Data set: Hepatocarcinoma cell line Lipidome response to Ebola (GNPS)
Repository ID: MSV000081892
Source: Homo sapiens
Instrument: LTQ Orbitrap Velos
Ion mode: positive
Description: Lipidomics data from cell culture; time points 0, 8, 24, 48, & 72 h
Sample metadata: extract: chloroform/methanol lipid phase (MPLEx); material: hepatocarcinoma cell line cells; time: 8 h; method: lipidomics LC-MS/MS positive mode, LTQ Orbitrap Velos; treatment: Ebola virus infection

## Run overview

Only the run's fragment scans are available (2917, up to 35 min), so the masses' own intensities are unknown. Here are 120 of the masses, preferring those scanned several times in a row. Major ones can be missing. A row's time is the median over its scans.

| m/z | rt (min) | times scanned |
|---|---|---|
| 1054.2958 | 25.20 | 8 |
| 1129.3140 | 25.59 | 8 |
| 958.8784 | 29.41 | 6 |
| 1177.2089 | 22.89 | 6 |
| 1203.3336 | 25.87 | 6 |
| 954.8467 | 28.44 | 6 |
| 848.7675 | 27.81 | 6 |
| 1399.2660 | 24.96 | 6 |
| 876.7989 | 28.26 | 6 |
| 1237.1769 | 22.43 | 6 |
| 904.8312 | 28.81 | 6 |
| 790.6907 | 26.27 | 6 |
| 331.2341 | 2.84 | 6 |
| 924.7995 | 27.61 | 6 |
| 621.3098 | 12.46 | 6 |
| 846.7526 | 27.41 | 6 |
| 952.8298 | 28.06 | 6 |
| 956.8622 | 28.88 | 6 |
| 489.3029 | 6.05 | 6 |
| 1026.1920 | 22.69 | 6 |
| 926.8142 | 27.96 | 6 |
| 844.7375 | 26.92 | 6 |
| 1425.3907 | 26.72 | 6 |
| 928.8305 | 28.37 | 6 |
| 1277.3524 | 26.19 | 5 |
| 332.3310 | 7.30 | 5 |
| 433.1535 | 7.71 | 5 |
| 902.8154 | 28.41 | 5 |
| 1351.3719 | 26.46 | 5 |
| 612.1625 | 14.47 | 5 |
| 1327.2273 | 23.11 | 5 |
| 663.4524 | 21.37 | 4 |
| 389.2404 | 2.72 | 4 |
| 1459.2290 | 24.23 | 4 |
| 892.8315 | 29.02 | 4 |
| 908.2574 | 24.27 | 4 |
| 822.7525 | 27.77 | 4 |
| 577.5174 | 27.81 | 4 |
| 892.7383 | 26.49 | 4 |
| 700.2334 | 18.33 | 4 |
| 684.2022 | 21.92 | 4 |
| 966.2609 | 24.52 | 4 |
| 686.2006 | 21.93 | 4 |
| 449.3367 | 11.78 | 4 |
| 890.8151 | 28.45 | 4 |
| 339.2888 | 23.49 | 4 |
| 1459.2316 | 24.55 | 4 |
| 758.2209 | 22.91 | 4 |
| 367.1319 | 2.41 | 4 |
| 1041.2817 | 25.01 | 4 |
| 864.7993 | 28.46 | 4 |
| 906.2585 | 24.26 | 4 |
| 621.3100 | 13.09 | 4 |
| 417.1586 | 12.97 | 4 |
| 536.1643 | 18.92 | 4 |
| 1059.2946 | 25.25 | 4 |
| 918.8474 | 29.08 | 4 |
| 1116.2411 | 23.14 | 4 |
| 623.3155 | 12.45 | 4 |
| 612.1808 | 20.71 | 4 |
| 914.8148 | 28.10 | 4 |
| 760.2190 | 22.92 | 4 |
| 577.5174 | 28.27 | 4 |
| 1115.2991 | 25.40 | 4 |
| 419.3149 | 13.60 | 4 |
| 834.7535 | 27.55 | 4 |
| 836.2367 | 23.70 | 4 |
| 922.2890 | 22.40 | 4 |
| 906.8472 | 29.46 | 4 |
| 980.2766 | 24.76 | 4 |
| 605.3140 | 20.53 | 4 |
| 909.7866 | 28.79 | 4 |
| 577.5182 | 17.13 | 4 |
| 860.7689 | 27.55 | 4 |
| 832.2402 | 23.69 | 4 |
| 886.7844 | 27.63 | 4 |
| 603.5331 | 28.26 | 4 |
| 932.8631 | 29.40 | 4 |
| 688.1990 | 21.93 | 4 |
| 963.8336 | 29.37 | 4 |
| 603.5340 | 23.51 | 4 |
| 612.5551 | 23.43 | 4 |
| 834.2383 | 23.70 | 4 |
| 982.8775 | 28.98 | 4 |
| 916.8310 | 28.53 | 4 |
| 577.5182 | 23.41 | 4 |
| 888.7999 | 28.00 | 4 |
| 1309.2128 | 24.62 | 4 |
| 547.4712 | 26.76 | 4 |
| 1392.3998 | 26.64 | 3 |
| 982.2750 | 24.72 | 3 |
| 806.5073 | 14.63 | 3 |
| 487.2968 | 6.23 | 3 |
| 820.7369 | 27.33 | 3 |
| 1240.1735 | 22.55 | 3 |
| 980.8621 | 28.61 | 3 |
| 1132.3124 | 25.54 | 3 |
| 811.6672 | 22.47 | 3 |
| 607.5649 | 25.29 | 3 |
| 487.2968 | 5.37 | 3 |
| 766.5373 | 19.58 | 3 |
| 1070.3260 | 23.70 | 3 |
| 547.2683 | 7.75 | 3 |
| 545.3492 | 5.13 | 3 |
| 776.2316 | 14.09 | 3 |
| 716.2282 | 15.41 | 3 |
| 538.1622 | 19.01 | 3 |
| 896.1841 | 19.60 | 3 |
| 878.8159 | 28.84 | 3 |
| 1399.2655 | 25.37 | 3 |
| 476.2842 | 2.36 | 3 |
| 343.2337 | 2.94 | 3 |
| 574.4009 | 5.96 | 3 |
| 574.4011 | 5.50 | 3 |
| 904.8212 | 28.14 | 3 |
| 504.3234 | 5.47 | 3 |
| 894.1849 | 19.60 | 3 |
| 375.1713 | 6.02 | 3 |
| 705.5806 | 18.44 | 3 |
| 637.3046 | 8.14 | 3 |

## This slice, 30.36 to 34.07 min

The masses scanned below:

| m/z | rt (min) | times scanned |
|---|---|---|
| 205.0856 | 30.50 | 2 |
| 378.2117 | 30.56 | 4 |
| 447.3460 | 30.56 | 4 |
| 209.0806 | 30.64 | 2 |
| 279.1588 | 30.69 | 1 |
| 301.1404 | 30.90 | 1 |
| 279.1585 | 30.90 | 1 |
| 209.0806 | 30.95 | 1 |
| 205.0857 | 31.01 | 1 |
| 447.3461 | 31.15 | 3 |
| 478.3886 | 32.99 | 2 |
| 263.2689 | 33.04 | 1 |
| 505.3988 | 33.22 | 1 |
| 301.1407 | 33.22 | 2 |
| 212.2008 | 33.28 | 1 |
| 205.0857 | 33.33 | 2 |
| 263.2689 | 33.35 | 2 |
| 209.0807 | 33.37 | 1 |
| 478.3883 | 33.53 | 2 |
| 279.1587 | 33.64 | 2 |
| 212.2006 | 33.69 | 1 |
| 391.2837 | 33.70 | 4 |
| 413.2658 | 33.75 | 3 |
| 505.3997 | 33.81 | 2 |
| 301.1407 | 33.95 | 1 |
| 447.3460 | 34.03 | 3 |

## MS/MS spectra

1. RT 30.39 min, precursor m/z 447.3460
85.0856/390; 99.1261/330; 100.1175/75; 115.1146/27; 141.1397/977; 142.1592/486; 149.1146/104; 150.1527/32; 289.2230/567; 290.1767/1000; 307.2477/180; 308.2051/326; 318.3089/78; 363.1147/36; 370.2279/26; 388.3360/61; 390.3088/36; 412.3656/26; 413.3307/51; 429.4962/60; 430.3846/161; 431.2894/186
Tentative composition C28H47O4+. This scan alone may not settle the call. Much of the strong signal is not assigned to this ion.

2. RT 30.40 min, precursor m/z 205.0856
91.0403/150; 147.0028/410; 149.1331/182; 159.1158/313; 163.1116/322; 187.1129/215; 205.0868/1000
The ion is C12H13O3+. This scan alone may not settle the call.

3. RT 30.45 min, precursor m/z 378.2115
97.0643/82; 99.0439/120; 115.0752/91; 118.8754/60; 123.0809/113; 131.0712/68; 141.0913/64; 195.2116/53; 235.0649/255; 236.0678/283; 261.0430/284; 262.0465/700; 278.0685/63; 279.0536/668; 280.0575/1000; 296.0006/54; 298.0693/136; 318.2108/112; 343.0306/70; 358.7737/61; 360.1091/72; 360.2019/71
Low-mass fragments fit 141.0913 C8H13O2+, 123.0809 C8H11O+, 115.0752 C6H11O2+, 99.0439 C5H7O2+. Formula: undetermined. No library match.

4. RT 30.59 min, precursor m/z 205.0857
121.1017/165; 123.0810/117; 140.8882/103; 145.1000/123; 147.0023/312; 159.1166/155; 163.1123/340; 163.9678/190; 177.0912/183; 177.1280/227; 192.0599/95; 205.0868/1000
Tentative composition C12H13O3+. This spectrum alone may not be enough to confirm it.

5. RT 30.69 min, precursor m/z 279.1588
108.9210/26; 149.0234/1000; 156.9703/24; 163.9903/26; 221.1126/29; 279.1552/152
Ion C16H23O4+, likely [M+H]+ of C16H22O4; structure open.
Structure candidates for C16H22O4 [M+H]+, most likely first:
- Dibutyl phthalate, CCCCOC(=O)c1ccccc1C(=O)OCCCC: 0.27
- Diisobutyl phthalate, CC(C)COC(=O)c1ccccc1C(=O)OCC(C)C: 0.09
- Octyl hydrogen phthalate, CCCCCCCCOC(=O)c1ccccc1C(=O)O: 0.07
- not listed: 0.57
Peaks:
- 149.0234 = C8H5O3+

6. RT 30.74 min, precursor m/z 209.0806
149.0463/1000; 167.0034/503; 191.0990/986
The ion is C11H13O4+. This scan alone may not settle the call. Much of the strong signal is not assigned to this ion.

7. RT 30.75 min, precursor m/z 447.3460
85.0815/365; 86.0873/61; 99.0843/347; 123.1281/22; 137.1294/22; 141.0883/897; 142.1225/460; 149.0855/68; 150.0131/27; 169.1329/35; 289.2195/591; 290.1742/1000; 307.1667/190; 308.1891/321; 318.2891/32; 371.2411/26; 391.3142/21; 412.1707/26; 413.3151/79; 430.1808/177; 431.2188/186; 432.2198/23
The ion is C28H47O4+. This scan alone may not settle the call. Much of the strong signal is not assigned to this ion.

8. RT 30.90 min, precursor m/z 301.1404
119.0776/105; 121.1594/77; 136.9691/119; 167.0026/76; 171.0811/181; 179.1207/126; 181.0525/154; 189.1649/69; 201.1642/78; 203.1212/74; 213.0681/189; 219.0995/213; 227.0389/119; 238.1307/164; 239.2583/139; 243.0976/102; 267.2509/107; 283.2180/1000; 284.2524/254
Tentative composition C16H22NaO4+. This scan alone may not settle the call.

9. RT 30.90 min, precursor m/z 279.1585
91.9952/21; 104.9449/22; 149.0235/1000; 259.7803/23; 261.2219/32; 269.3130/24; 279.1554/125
Ion C16H23O4+, likely [M+H]+ of C16H22O4; structure open.
Structure candidates for C16H22O4 [M+H]+, most likely first:
- Dibutyl phthalate, CCCCOC(=O)c1ccccc1C(=O)OCCCC: 0.29
- Diisobutyl phthalate, CC(C)COC(=O)c1ccccc1C(=O)OCC(C)C: 0.07
- Octyl hydrogen phthalate, CCCCCCCCOC(=O)c1ccccc1C(=O)O: 0.07
- not listed: 0.57
Peaks:
- 149.0235 = C8H5O3+

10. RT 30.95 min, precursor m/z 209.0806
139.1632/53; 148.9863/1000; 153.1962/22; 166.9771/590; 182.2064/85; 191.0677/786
Ion C11H13O4+, likely [M+H]+ of C11H12O4; structure open. Much of the strong signal is not assigned to this ion.

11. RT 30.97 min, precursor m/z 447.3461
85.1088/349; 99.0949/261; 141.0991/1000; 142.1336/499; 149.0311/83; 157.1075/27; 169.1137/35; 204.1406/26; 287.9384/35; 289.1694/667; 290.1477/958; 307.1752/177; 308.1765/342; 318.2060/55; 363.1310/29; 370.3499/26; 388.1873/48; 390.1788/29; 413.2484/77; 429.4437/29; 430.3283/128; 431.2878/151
The ion is C28H47O4+. This scan alone may not settle the call. Much of the strong signal is not assigned to this ion.

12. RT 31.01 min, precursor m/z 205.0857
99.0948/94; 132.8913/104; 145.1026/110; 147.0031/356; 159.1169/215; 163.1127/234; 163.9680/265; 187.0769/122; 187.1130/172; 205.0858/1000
Tentative composition C12H13O3+. This scan alone may not settle the call.

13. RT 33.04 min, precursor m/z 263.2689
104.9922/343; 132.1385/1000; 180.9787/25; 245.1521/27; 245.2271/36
Tentative composition C14H35N2O2+.
Peaks:
- 132.1385 = C7H18NO+

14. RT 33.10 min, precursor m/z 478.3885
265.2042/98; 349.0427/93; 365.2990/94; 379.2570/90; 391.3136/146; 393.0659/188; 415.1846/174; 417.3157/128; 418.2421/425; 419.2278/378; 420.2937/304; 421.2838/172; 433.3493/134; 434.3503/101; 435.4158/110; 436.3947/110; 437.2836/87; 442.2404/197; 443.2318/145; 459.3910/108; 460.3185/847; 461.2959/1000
Tentative composition C29H52NO4+. This scan alone may not settle the call. Much of the strong signal is not assigned to this ion.

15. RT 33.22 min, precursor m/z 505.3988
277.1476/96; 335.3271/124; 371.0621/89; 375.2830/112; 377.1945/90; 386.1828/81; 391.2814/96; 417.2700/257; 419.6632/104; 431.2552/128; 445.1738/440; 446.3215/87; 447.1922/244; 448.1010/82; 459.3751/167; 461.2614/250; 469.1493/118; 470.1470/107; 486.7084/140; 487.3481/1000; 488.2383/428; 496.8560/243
Tentative composition C30H53N2O4+. This scan alone may not settle the call. Much of the strong signal is not assigned to this ion.

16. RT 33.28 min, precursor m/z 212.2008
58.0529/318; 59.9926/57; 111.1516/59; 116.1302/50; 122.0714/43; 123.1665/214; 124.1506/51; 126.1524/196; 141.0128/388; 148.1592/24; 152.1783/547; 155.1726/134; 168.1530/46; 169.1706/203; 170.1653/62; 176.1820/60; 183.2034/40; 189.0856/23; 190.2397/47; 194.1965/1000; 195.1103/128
Tentative composition C13H26NO+. Much of the strong signal is not assigned to this ion.

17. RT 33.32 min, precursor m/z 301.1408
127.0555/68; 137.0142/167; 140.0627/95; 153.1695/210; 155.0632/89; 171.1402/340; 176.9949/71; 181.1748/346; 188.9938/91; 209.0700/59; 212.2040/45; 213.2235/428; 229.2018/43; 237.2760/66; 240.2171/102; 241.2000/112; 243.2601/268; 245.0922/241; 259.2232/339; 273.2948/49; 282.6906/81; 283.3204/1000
The ion is C16H22NaO4+. This ion alone may not settle the call.

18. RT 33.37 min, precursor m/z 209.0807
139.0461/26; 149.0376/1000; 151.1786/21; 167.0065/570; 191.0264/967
The ion is C11H13O4+. This scan alone may not settle the call. Much of the strong signal is not assigned to this ion.

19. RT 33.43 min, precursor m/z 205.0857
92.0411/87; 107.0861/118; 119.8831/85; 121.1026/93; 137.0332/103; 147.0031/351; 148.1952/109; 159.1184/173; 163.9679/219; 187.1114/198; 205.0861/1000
The ion is C12H13O3+. This scan alone may not settle the call.

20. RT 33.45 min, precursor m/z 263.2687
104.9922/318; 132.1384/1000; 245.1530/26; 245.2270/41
Tentative composition C14H35N2O2+.
Peaks:
- 132.1384 = C7H18NO+

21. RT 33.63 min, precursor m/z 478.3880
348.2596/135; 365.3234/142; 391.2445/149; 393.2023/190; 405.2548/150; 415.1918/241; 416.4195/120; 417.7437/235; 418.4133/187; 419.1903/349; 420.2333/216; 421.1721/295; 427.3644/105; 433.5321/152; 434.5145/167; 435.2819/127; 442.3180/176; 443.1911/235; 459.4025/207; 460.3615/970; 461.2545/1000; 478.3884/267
Tentative composition C29H52NO4+. This scan alone may not settle the call. Much of the strong signal is not assigned to this ion.

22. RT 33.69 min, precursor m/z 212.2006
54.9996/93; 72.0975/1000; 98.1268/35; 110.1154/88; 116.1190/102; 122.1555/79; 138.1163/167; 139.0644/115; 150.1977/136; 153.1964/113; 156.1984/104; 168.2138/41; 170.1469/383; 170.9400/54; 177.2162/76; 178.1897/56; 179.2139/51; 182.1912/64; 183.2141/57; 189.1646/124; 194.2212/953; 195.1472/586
Tentative composition C13H26NO+. Much of the strong signal is not assigned to this ion.

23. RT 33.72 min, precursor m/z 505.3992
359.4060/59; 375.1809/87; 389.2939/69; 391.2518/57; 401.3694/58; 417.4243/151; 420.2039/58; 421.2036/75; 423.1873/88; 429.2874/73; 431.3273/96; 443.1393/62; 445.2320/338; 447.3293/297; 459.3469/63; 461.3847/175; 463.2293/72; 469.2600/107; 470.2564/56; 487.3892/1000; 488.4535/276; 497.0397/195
Tentative composition C30H53N2O4+.

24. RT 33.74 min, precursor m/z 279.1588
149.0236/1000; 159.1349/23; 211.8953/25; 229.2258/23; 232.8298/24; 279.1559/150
Ion C16H23O4+, likely [M+H]+ of C16H22O4; structure open.
Structure candidates for C16H22O4 [M+H]+, most likely first:
- Dibutyl phthalate, CCCCOC(=O)c1ccccc1C(=O)OCCCC: 0.27
- Diisobutyl phthalate, CC(C)COC(=O)c1ccccc1C(=O)OCC(C)C: 0.08
- Octyl hydrogen phthalate, CCCCCCCCOC(=O)c1ccccc1C(=O)O: 0.07
- not listed: 0.58
Peaks:
- 149.0236 = C8H5O3+
- 279.1559 = precursor

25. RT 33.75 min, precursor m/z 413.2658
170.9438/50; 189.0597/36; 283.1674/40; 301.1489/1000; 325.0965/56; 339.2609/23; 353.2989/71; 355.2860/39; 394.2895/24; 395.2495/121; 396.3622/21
Tentative composition C24H38NaO4+. This scan alone may not settle the call.

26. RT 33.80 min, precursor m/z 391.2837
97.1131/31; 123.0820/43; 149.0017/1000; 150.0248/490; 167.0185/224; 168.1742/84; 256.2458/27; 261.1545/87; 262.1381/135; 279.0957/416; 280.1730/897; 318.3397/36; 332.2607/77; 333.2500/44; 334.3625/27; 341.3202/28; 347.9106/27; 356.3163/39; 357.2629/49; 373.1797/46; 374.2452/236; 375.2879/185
Tentative composition C24H39O4+. Much of the strong signal is not assigned to this ion.

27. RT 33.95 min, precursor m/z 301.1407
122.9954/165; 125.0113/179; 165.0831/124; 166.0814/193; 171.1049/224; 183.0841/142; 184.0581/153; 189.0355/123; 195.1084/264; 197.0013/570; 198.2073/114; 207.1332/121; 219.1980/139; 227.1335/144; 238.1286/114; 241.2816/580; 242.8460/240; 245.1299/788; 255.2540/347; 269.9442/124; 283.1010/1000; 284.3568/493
The ion is C16H22NaO4+. This ion alone may not settle the call. Much of the strong signal is not assigned to this ion.

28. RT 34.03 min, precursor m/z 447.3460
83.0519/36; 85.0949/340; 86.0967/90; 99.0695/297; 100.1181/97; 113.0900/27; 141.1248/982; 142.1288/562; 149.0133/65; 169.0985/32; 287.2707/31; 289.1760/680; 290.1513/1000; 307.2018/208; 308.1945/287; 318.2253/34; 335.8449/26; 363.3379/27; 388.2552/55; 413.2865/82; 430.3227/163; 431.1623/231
Tentative composition C28H47O4+. This scan alone may not settle the call. Much of the strong signal is not assigned to this ion.

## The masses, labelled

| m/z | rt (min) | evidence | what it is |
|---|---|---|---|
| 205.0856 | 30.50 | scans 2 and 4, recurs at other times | probably C12H13O3+ (perhaps background, or a peak's tail) |
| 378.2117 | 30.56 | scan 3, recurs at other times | unknown (perhaps background, or a peak's tail) |
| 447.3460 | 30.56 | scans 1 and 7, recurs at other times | tentatively C28H47O4+ (the spectrum may be mixed) (perhaps background, or a peak's tail) |
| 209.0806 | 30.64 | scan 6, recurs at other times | probably C11H13O4+ (the spectrum may be mixed) (perhaps background, or a peak's tail) |
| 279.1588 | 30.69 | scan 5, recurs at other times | probably C16H22O4 [M+H]+ (perhaps background, or a peak's tail) |
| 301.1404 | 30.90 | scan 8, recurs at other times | tentatively C16H22NaO4+ (perhaps background, or a peak's tail) |
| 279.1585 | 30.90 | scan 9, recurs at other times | probably C16H22O4 [M+H]+ (perhaps background, or a peak's tail) |
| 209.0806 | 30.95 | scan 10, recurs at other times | probably C11H12O4 [M+H]+ (the spectrum may be mixed) (perhaps background, or a peak's tail) |
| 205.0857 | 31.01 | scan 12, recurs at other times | tentatively C12H13O3+ (perhaps background, or a peak's tail) |
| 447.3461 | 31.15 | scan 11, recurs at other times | probably C28H47O4+ (the spectrum may be mixed) (perhaps background, or a peak's tail) |
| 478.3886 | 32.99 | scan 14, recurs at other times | tentatively C29H52NO4+ (the spectrum may be mixed) (perhaps background, or a peak's tail) |
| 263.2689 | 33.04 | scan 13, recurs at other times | tentatively C14H35N2O2+ (perhaps background, or a peak's tail) |
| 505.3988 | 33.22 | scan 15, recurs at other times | tentatively C30H53N2O4+ (the spectrum may be mixed) (perhaps background, or a peak's tail) |
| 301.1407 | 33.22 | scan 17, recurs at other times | probably C16H22NaO4+ (perhaps background, or a peak's tail) |
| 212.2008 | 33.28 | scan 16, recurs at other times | tentatively C13H26NO+ (the spectrum may be mixed) (perhaps background, or a peak's tail) |
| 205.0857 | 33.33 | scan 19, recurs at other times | probably C12H13O3+ (perhaps background, or a peak's tail) |
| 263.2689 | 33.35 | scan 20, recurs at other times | tentatively C14H35N2O2+ (perhaps background, or a peak's tail) |
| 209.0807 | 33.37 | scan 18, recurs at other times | probably C11H13O4+ (the spectrum may be mixed) (perhaps background, or a peak's tail) |
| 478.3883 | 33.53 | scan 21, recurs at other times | tentatively C29H52NO4+ (the spectrum may be mixed) (perhaps background, or a peak's tail) |
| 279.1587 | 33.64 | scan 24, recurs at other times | probably C16H22O4 [M+H]+ (perhaps background, or a peak's tail) |
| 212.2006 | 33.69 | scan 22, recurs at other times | tentatively C13H26NO+ (the spectrum may be mixed) (perhaps background, or a peak's tail) |
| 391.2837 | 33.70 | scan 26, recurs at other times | tentatively C24H39O4+ (the spectrum may be mixed) (perhaps background, or a peak's tail) |
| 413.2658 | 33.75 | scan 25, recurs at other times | tentatively C24H38NaO4+ (perhaps background, or a peak's tail) |
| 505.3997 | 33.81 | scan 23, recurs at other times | tentatively C30H53N2O4+ (perhaps background, or a peak's tail) |
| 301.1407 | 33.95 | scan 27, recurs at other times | probably C16H22NaO4+ (the spectrum may be mixed) (perhaps background, or a peak's tail) |
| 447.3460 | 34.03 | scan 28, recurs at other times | tentatively C28H47O4+ (the spectrum may be mixed) (perhaps background, or a peak's tail) |